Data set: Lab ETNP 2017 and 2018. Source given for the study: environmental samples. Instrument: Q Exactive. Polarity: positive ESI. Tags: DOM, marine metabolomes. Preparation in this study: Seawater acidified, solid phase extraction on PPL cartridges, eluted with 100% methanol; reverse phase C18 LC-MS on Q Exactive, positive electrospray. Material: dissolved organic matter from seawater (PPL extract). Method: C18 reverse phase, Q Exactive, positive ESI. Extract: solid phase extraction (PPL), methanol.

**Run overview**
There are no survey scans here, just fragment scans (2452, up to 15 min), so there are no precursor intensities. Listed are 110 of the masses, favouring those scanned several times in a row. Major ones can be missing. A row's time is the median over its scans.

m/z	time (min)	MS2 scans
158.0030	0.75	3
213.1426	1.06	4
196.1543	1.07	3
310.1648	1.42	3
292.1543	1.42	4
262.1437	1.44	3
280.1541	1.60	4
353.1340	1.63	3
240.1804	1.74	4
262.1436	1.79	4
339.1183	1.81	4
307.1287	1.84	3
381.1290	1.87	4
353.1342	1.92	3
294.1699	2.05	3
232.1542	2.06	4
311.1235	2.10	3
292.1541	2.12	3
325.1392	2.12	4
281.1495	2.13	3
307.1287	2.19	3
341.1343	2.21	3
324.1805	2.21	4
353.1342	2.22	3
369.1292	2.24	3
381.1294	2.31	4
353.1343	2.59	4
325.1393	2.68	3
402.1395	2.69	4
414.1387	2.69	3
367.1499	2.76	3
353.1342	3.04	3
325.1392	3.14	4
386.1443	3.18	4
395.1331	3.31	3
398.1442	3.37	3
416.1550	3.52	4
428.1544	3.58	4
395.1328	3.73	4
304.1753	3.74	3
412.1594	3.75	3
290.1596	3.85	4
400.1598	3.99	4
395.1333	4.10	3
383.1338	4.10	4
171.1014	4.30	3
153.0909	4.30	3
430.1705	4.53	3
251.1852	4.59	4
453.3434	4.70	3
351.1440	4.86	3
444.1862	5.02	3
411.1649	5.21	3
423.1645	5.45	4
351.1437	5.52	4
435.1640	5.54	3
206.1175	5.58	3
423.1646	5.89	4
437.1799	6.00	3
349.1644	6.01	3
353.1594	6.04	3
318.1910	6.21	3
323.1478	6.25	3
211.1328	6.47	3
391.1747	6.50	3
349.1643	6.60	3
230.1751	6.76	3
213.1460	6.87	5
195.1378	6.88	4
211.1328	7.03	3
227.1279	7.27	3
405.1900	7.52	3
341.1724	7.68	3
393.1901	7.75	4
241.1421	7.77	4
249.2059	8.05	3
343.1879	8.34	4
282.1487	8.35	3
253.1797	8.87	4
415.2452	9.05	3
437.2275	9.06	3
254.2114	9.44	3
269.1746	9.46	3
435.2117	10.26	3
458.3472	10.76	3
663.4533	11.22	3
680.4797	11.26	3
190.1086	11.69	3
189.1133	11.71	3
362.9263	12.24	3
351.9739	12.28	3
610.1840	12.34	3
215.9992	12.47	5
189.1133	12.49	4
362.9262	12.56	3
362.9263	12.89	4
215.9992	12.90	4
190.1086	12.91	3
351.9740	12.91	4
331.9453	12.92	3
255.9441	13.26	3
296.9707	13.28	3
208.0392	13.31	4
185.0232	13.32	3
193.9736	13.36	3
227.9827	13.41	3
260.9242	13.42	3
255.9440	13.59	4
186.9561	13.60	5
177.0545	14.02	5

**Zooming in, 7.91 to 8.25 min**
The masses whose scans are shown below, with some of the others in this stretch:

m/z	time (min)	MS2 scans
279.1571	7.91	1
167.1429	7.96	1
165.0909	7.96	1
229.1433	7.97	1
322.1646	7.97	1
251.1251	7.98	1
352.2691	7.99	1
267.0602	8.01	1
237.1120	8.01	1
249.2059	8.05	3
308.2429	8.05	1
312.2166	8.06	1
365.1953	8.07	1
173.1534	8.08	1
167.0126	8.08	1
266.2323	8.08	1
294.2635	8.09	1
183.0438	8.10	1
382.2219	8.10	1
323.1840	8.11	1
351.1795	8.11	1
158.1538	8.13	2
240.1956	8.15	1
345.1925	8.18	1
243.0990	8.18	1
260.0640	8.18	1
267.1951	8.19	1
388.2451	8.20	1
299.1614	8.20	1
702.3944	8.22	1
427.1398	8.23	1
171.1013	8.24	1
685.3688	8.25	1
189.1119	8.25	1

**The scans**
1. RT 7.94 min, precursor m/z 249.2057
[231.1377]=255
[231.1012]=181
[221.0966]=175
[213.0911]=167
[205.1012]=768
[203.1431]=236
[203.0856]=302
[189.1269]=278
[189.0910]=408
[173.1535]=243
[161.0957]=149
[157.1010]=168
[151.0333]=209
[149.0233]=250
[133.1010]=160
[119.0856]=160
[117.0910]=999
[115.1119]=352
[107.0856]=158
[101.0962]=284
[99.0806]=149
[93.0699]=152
Tentative composition C13H29O4+. A better scan would help confirm this.

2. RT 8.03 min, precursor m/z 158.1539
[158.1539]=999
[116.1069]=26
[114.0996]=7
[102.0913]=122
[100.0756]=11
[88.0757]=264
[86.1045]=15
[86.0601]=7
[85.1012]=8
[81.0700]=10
Likely formula C9H19NO ([M+H]+, ion C9H20NO+). Confidence 1.00.
Annotated peaks:
- 88.0757 C4H10NO+ (loss of C5H10)
- 100.0756 C5H10NO+ (loss of C4H10)
- 102.0913 C5H12NO+ (loss of C4H8)
- 116.1069 C6H14NO+ (loss of C3H6)
- 158.1539 C9H20NO+ (precursor)

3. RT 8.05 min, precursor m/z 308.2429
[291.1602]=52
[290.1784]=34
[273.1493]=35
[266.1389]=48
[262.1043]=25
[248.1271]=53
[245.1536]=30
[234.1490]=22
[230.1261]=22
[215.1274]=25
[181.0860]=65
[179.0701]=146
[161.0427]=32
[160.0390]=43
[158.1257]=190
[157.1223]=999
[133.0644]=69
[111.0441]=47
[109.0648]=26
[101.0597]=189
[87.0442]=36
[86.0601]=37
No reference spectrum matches. Ranked ion formulas (unconfirmed): C15H34NO5+ 0.48. By mass alone: 101.0597 C5H9O2+.

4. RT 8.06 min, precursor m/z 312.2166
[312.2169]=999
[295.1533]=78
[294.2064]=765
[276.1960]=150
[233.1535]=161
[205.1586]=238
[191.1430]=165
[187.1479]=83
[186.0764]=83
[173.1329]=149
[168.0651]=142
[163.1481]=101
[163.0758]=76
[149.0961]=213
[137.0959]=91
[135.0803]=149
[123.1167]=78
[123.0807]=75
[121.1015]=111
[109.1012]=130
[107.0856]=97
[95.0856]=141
The ion is C17H30NO4+. Confidence 0.95.
Annotated peaks:
- 95.0856 C7H11+
- 107.0856 C8H11+
- 109.1012 C8H13+
- 121.1015 C9H13+ (loss of C8H17NO4)
- 123.0807 C8H11O+ (loss of C9H19NO3)
- 123.1167 C9H15+ (loss of C8H15NO4)
- 135.0803 C9H11O+ (loss of C8H19NO3)
- 137.0959 C9H13O+ (loss of C8H17NO3)
- 149.0961 C10H13O+ (loss of C7H17NO3)
- 163.0758 C10H11O2+
- 163.1481 C12H19+ (loss of C5H11NO4)
- 168.0651 C8H10NO3+ (loss of C9H20O)
- 186.0764 C8H12NO4+ (loss of C9H18)
- 187.1479 C14H19+
- 191.1430 C13H19O+ (loss of C4H11NO3)
- 205.1586 C14H21O+ (loss of C3H9NO3)
- 233.1535 C15H21O2+
- 276.1960 C17H26NO2+ (loss of 2 H2O)
- 294.2064 C17H28NO3+ (loss of H2O)
- 312.2169 C17H30NO4+ (precursor)

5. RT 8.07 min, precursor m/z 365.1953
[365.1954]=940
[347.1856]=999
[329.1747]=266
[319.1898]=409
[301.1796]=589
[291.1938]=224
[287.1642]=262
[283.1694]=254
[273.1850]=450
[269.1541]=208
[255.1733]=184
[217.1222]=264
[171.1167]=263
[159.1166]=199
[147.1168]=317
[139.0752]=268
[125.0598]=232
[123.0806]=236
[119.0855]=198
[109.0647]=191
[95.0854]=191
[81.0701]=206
The ion is C20H29O6+. Confidence 1.00.
Annotated peaks:
- 81.0701 C6H9+
- 95.0854 C7H11+
- 109.0647 C7H9O+
- 119.0855 C9H11+
- 123.0806 C8H11O+
- 125.0598 C7H9O2+
- 139.0752 C8H11O2+
- 147.1168 C11H15+
- 159.1166 C12H15+
- 171.1167 C13H15+ (loss of C7H14O6)
- 217.1222 C14H17O2+ (loss of C6H12O4)
- 255.1733 C18H23O+ (loss of C2H6O5)
- 269.1541 C18H21O2+
- 273.1850 C18H25O2+ (loss of C2H4O4)
- 283.1694 C19H23O2+
- 287.1642 C18H23O3+ (loss of C2H6O3)
- 301.1796 C19H25O3+ (loss of CH2O2 + H2O)
- 319.1898 C19H27O4+ (loss of CH2O2)
- 329.1747 C20H25O4+ (loss of 2 H2O)
- 347.1856 C20H27O5+ (loss of H2O)
- 365.1954 C20H29O6+ (precursor)

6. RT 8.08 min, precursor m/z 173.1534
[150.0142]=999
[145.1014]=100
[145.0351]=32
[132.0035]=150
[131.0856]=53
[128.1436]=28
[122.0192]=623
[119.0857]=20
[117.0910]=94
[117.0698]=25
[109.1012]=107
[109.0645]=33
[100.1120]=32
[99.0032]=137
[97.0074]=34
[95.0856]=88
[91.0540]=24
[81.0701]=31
Likely formula C10H20O2 ([M+H]+, ion C10H21O2+). Some main peaks are unassigned, so the spectrum may be mixed.

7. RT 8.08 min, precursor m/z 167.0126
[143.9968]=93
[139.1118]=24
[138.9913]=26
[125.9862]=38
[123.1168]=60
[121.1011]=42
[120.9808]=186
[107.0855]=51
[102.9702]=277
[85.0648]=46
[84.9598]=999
Likely inorganic or metal-containing ion. Confidence 0.80.

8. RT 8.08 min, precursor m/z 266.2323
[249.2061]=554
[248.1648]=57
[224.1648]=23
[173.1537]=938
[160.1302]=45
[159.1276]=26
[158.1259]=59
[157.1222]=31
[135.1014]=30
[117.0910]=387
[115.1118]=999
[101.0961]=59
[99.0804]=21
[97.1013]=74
Likely Tri(propylene glycol) butyl ether, CCCCOCC(C)OCC(C)OCC(C)O (C13H28O4, [M+NH4]+). Confidence 0.70.
Annotated peaks:
- 97.1013 C7H13+
- 101.0961 C6H13O+
- 115.1118 C7H15O+
- 117.0910 C6H13O2+
- 173.1537 C10H21O2+
- 249.2061 C13H29O4+ (loss of NH3)
Structure candidates for C13H28O4 [M+NH4]+, most likely first:
- Tri(propylene glycol) butyl ether, CCCCOCC(C)OCC(C)OCC(C)O, p=70%
- 3-[3-(3-butoxypropoxy)propoxy]propan-1-ol, CCCCOCCCOCCCOCCCO, p=8%
- none of these, p=22%

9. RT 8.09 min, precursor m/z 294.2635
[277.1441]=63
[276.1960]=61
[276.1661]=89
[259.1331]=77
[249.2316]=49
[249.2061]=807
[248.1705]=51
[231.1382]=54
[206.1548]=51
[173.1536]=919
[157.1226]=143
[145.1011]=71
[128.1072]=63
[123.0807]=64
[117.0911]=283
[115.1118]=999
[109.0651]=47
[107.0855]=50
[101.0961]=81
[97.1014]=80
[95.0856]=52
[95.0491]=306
Likely formula C15H32O4 ([M+NH4]+, ion C15H36NO4+). Confidence 0.86.
Annotated peaks:
- 95.0491 C6H7O+
- 95.0856 C7H11+
- 97.1014 C7H13+
- 101.0961 C6H13O+
- 107.0855 C8H11+
- 109.0651 C7H9O+
- 115.1118 C7H15O+
- 117.0911 C6H13O2+
- 123.0807 C8H11O+
- 157.1226 C9H17O2+
- 249.2061 C13H29O4+ (loss of C2H7N)
Structure candidates for C15H32O4 [M+NH4]+, most likely first:
- 1-[2-[2-(2-ethoxypropoxy)propoxy]propoxy]butane, CCCCOCC(C)OCC(C)OCC(C)OCC, p=11%
- none of these, p=89%

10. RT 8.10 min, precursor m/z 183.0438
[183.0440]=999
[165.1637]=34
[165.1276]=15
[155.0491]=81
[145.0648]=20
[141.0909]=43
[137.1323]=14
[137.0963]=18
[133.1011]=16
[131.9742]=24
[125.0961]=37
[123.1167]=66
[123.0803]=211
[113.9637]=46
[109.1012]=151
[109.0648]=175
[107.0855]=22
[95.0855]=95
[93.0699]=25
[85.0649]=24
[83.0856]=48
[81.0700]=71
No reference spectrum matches. No formula scored well. Mass differences fit CO to 155.0491. By mass alone: 109.0648 C7H9O+, 85.0649 C5H9O+.

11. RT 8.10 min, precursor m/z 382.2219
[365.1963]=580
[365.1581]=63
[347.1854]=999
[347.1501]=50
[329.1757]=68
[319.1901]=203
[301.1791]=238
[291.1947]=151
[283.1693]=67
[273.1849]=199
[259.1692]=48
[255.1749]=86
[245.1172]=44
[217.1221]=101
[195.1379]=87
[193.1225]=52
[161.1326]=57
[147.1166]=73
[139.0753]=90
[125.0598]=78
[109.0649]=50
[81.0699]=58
Likely formula C20H28O6 ([M+NH4]+, ion C20H32NO6+). Confidence 0.99.
Annotated peaks:
- 81.0699 C6H9+
- 109.0649 C7H9O+
- 125.0598 C7H9O2+
- 139.0753 C8H11O2+
- 147.1166 C11H15+
- 161.1326 C12H17+
- 193.1225 C12H17O2+ (loss of C8H15NO4)
- 195.1379 C12H19O2+ (loss of C8H13NO4)
- 217.1221 C14H17O2+ (loss of C6H15NO4)
- 255.1749 C18H23O+
- 259.1692 C17H23O2+ (loss of C3H9NO4)
- 273.1849 C18H25O2+ (loss of C2H7NO4)
- 283.1693 C19H23O2+
- 291.1947 C18H27O3+ (loss of C2H5NO3)
- 301.1791 C19H25O3+
- 319.1901 C19H27O4+ (loss of CH5NO2)
- 347.1854 C20H27O5+ (loss of H2O + NH3)
- 365.1963 C20H29O6+ (loss of NH3)

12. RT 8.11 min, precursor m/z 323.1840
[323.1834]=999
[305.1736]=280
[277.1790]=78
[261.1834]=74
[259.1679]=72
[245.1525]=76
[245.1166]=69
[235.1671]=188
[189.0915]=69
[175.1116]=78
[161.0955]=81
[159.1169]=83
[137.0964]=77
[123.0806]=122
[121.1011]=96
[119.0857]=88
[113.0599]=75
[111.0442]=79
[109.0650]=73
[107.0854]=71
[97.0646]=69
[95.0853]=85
Tentative composition C16H28NaO5+. Confidence 0.73.
Annotated peaks:
- 95.0853 C7H11+
- 97.0646 C6H9O+
- 107.0854 C8H11+
- 109.0650 C7H9O+
- 111.0442 C6H7O2+
- 113.0599 C6H9O2+
- 119.0857 C9H11+
- 121.1011 C9H13+
- 123.0806 C8H11O+
- 137.0964 C9H13O+ (loss of C7H15NaO4)
- 159.1169 C12H15+
- 161.0955 C11H13O+
- 175.1116 C12H15O+
- 235.1671 C13H24NaO2+ (loss of C3H4O3)
- 323.1834 C16H28NaO5+ (precursor)

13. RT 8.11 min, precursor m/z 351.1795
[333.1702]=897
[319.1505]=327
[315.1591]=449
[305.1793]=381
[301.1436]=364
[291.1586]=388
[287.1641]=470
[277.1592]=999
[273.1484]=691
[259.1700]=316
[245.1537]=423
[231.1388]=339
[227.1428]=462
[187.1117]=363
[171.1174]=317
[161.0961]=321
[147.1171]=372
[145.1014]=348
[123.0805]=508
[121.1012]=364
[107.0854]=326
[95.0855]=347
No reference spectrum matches. No formula scored well. Mass differences fit H2O to 333.1702, 2 H2O to 315.1591, C2H4O2 to 291.1586, CH2O2 + H2O to 287.1641. By mass alone: 147.1171 C11H15+, 145.1014 C11H13+, 123.0805 C8H11O+, 121.1012 C9H13+, 107.0854 C8H11+, 95.0855 C7H11+.

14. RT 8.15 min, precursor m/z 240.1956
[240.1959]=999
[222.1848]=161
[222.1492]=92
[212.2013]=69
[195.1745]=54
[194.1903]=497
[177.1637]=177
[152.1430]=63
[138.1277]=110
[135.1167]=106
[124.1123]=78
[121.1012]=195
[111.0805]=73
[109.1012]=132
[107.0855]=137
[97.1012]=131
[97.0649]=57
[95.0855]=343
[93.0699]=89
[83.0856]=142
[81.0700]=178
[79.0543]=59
The ion is C14H26NO2+. Confidence 1.00.
Annotated peaks:
- 79.0543 C6H7+ (loss of C8H19NO2)
- 81.0700 C6H9+ (loss of C8H17NO2)
- 83.0856 C6H11+ (loss of C8H15NO2)
- 93.0699 C7H9+ (loss of C7H17NO2)
- 95.0855 C7H11+ (loss of C7H15NO2)
- 97.0649 C6H9O+ (loss of C8H17NO)
- 97.1012 C7H13+ (loss of C7H13NO2)
- 107.0855 C8H11+ (loss of C6H15NO2)
- 109.1012 C8H13+ (loss of C6H13NO2)
- 111.0805 C7H11O+ (loss of C7H15NO)
- 121.1012 C9H13+ (loss of C5H13NO2)
- 124.1123 C8H14N+ (loss of C6H12O2)
- 135.1167 C10H15+ (loss of C4H11NO2)
- 138.1277 C9H16N+ (loss of C5H10O2)
- 152.1430 C10H18N+ (loss of C4H8O2)
- 177.1637 C13H21+ (loss of CH5NO2)
- 194.1903 C13H24N+ (loss of CH2O2)
- 195.1745 C13H23O+ (loss of CH3NO)
- 212.2013 C13H26NO+ (loss of CO)
- 222.1848 C14H24NO+ (loss of H2O)
- 240.1959 C14H26NO2+ (precursor)
Structure candidates, most likely first:
- 14-amino-14-oxotetradecanoic acid, NC(=O)CCCCCCCCCCCCC(=O)O as [M+H-H2O]+ (in silico), p=11%
- azacyclopentadecane-2,15-dione, O=C1CCCCCCCCCCCCC(=O)N1 as [M+H]+, p=9%
- 13-cyanotridecanoic acid, N#CCCCCCCCCCCCCC(=O)O as [M+H]+, p=5%
- none of these, p=75%

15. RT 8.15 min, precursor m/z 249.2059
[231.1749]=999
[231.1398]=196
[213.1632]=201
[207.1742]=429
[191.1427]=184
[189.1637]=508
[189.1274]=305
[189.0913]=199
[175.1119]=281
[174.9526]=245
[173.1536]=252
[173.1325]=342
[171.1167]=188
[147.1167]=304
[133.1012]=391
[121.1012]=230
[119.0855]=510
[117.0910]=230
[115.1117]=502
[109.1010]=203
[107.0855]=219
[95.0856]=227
Comes out with scan 8, and together they fit one molecule, C13H28O4, as [M+NH4]+ there and [M+H]+ here. So this ion is probably C13H29O4+.

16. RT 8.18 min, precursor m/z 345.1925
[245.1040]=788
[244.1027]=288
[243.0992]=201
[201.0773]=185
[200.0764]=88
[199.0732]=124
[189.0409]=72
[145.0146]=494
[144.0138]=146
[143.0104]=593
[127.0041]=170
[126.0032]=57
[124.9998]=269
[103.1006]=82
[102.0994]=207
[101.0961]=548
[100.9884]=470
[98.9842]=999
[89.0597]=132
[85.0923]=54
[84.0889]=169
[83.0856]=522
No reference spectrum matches. No formula scored well. By mass alone: 101.0961 C6H13O+, 89.0597 C4H9O2+, 83.0856 C6H11+.

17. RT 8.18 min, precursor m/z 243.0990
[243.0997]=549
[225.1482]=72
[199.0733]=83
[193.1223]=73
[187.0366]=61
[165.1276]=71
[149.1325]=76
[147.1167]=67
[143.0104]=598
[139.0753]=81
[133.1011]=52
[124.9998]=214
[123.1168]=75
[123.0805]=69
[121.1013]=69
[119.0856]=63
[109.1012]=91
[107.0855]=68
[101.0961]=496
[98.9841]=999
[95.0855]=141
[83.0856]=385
Tentative composition C8H20O6P+. Confidence 0.65.
Annotated peaks:
- 83.0856 C6H11+
- 95.0855 C7H11+
- 98.9841 H4O4P+ (loss of C8H16O2)
- 101.0961 C6H13O+ (loss of C2H7O5P)
- 107.0855 C8H11+
- 109.1012 C8H13+
- 123.0805 C8H11O+
- 124.9998 C2H6O4P+ (loss of C6H14O2)
- 139.0753 C8H11O2+
- 143.0104 C2H8O5P+ (loss of C6H12O)
- 187.0366 C4H12O6P+ (loss of C4H8)
- 199.0733 C6H16O5P+ (loss of C2H4O)
- 243.0997 C8H20O6P+ (precursor)
Structure candidates for C8H19O6P [M+H]+, most likely first:
- 2-butoxyethyl 2-hydroxyethyl hydrogen phosphate, CCCCOCCOP(=O)(O)OCCO, p=25%
- none of these, p=75%

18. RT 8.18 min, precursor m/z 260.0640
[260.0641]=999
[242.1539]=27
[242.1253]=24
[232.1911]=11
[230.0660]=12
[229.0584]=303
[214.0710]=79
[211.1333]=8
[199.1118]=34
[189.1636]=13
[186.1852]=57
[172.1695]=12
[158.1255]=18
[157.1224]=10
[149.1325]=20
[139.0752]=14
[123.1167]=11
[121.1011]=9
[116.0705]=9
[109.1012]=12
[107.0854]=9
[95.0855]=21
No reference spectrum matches. No formula scored well.

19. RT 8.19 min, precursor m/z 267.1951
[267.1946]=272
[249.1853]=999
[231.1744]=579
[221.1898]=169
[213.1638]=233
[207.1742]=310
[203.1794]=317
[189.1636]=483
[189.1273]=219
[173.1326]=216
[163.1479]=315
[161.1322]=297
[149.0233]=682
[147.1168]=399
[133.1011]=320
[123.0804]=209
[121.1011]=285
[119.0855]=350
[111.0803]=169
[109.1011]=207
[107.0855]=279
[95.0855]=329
Likely formula C16H26O3 ([M+H]+, ion C16H27O3+). Confidence 0.86.
Annotated peaks:
- 95.0855 C7H11+ (loss of C9H16O3)
- 107.0855 C8H11+ (loss of C8H16O3)
- 109.1011 C8H13+ (loss of C8H14O3)
- 111.0803 C7H11O+ (loss of C9H16O2)
- 119.0855 C9H11+ (loss of C7H16O3)
- 121.1011 C9H13+ (loss of C7H14O3)
- 123.0804 C8H11O+ (loss of C8H16O2)
- 133.1011 C10H13+ (loss of C6H14O3)
- 147.1168 C11H15+ (loss of C5H12O3)
- 161.1322 C12H17+ (loss of C4H10O3)
- 163.1479 C12H19+ (loss of C4H8O3)
- 173.1326 C13H17+
- 189.1273 C13H17O+
- 189.1636 C14H21+ (loss of C2H6O3)
- 203.1794 C15H23+ (loss of CH2O2 + H2O)
- 207.1742 C14H23O+ (loss of C2H4O2)
- 213.1638 C16H21+ (loss of 3 H2O)
- 221.1898 C15H25O+ (loss of CH2O2)
- 231.1744 C16H23O+ (loss of 2 H2O)
- 249.1853 C16H25O2+ (loss of H2O)
- 267.1946 C16H27O3+ (precursor)

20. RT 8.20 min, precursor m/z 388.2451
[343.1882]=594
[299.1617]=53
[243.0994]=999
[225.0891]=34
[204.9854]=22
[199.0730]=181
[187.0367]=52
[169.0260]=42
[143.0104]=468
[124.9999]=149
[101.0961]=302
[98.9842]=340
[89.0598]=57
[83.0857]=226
Likely formula C16H35O7P ([M+NH4]+, ion C16H39NO7P+). Confidence 0.84. Class: Organic phosphoric acids and derivatives.
Annotated peaks:
- 83.0857 C6H11+
- 89.0598 C4H9O2+
- 98.9842 H4O4P+
- 101.0961 C6H13O+
- 124.9999 C2H6O4P+
- 143.0104 C2H8O5P+
- 169.0260 C4H10O5P+
- 187.0367 C4H12O6P+
- 199.0730 C6H16O5P+ (loss of C10H23NO2)
- 243.0994 C8H20O6P+ (loss of C8H19NO)
- 299.1617 C12H28O6P+ (loss of C4H11NO)
- 343.1882 C14H32O7P+ (loss of C2H7N)
Structure candidates for C16H35O7P [M+NH4]+, most likely first:
- CCCCOCCOP(=O)(OCCOCC)OCCOCCCC (in silico), p=10%
- none of these, p=90%

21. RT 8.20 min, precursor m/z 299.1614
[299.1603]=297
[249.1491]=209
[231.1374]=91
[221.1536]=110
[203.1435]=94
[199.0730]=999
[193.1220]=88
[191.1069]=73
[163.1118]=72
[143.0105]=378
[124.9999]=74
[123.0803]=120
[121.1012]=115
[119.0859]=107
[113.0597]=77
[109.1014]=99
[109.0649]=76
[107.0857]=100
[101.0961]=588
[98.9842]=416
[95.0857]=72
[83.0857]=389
[M+H]+ of C12H27O6P; probably Bis(2-butoxyethyl) hydrogen phosphate, CCCCOCCOP(=O)(O)OCCOCCCC or a near isomer. Confidence 0.79.
Annotated peaks:
- 83.0857 C6H11+
- 95.0857 C7H11+
- 98.9842 H4O4P+
- 101.0961 C6H13O+ (loss of C6H15O5P)
- 107.0857 C8H11+
- 109.0649 C7H9O+
- 109.1014 C8H13+
- 113.0597 C6H9O2+
- 119.0859 C9H11+
- 121.1012 C9H13+
- 123.0803 C8H11O+
- 124.9999 C2H6O4P+ (loss of C10H22O2)
- 143.0105 C2H8O5P+ (loss of C10H20O)
- 163.1118 C11H15O+
- 191.1069 C12H15O2+
- 193.1220 C12H17O2+
- 199.0730 C6H16O5P+ (loss of C6H12O)
- 299.1603 C12H28O6P+ (precursor)
Structure candidates for C12H27O6P [M+H]+, most likely first:
- Bis(2-butoxyethyl) hydrogen phosphate, CCCCOCCOP(=O)(O)OCCOCCCC, p=29%
- none of these, p=71%

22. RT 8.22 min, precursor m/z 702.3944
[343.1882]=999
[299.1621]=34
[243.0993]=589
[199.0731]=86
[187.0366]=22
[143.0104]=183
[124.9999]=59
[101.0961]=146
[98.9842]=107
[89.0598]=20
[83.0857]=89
Likely formula C14H31O7P ([2M+NH4]+, ion C28H66NO14P2+). Another ion of the same compound would help confirm this. Confidence 0.72.
Annotated peaks:
- 83.0857 C6H11+
- 98.9842 H4O4P+
- 101.0961 C6H13O+
- 124.9999 C2H6O4P+
- 143.0104 C2H8O5P+
- 199.0731 C6H16O5P+
- 243.0993 C8H20O6P+
- 343.1882 C14H32O7P+

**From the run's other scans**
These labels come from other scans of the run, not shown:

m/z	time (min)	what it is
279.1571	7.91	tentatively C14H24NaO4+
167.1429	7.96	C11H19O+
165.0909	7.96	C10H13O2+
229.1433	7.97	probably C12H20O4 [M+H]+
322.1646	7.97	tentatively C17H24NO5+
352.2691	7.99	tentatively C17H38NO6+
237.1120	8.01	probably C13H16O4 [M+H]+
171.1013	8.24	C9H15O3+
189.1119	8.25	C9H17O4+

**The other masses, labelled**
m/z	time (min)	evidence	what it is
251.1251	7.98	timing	probably [M+Na]+ of the molecule that gives 229.1433 (C12H20O4)
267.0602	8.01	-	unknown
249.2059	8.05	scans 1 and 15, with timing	probably [M+H]+ of the molecule that gives 266.2323 (likely Tri(propylene glycol) butyl ether), usually a lab contaminant
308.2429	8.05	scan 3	unknown
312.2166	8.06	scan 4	C17H30NO4+
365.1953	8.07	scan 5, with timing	probably [M+H]+ of the molecule that gives 382.2219 (C20H28O6)
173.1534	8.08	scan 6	probably C10H20O2 [M+H]+ (the spectrum may be mixed)
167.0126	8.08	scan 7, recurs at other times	probably an inorganic or metal-containing ion (perhaps background, or a peak's tail)
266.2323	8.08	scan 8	likely Tri(propylene glycol) butyl ether, C13H28O4 [M+NH4]+, usually a lab contaminant
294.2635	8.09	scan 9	probably C15H32O4 [M+NH4]+
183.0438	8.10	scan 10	unknown
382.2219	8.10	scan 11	probably C20H28O6 [M+NH4]+
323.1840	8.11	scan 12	tentatively C16H28NaO5+
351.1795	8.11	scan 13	unknown
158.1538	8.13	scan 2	probably C9H19NO [M+H]+
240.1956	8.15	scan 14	C14H26NO2+
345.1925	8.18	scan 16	unknown
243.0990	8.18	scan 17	tentatively C8H20O6P+
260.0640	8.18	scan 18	unknown
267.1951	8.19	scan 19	probably C16H26O3 [M+H]+
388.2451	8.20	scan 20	probably C16H35O7P [M+NH4]+
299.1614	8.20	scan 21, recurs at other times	likely Bis(2-butoxyethyl) hydrogen phosphate or an isomer, C12H27O6P [M+H]+, usually a lab contaminant (perhaps background, or a peak's tail)
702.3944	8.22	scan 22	probably C14H31O7P [2M+NH4]+
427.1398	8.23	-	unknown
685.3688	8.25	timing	probably [2M+H]+ of the molecule that gives 702.3944 (C14H31O7P)

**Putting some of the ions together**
- At 7.97 min, 2 masses probably come from one molecule, C12H20O4: 229.1433 [M+H]+ and 251.1251 [M+Na]+.
- At 8.08 min, 2 masses probably come from one molecule, likely Tri(propylene glycol) butyl ether (C13H28O4), usually a lab contaminant: 266.2323 [M+NH4]+ and 249.2059 [M+H]+.
- At 8.10 min, 2 masses probably come from one molecule, C20H28O6: 382.2219 [M+NH4]+ and 365.1953 [M+H]+.
- At 8.22 min, 2 masses probably come from one molecule, C14H31O7P: 702.3944 [2M+NH4]+ and 685.3688 [2M+H]+.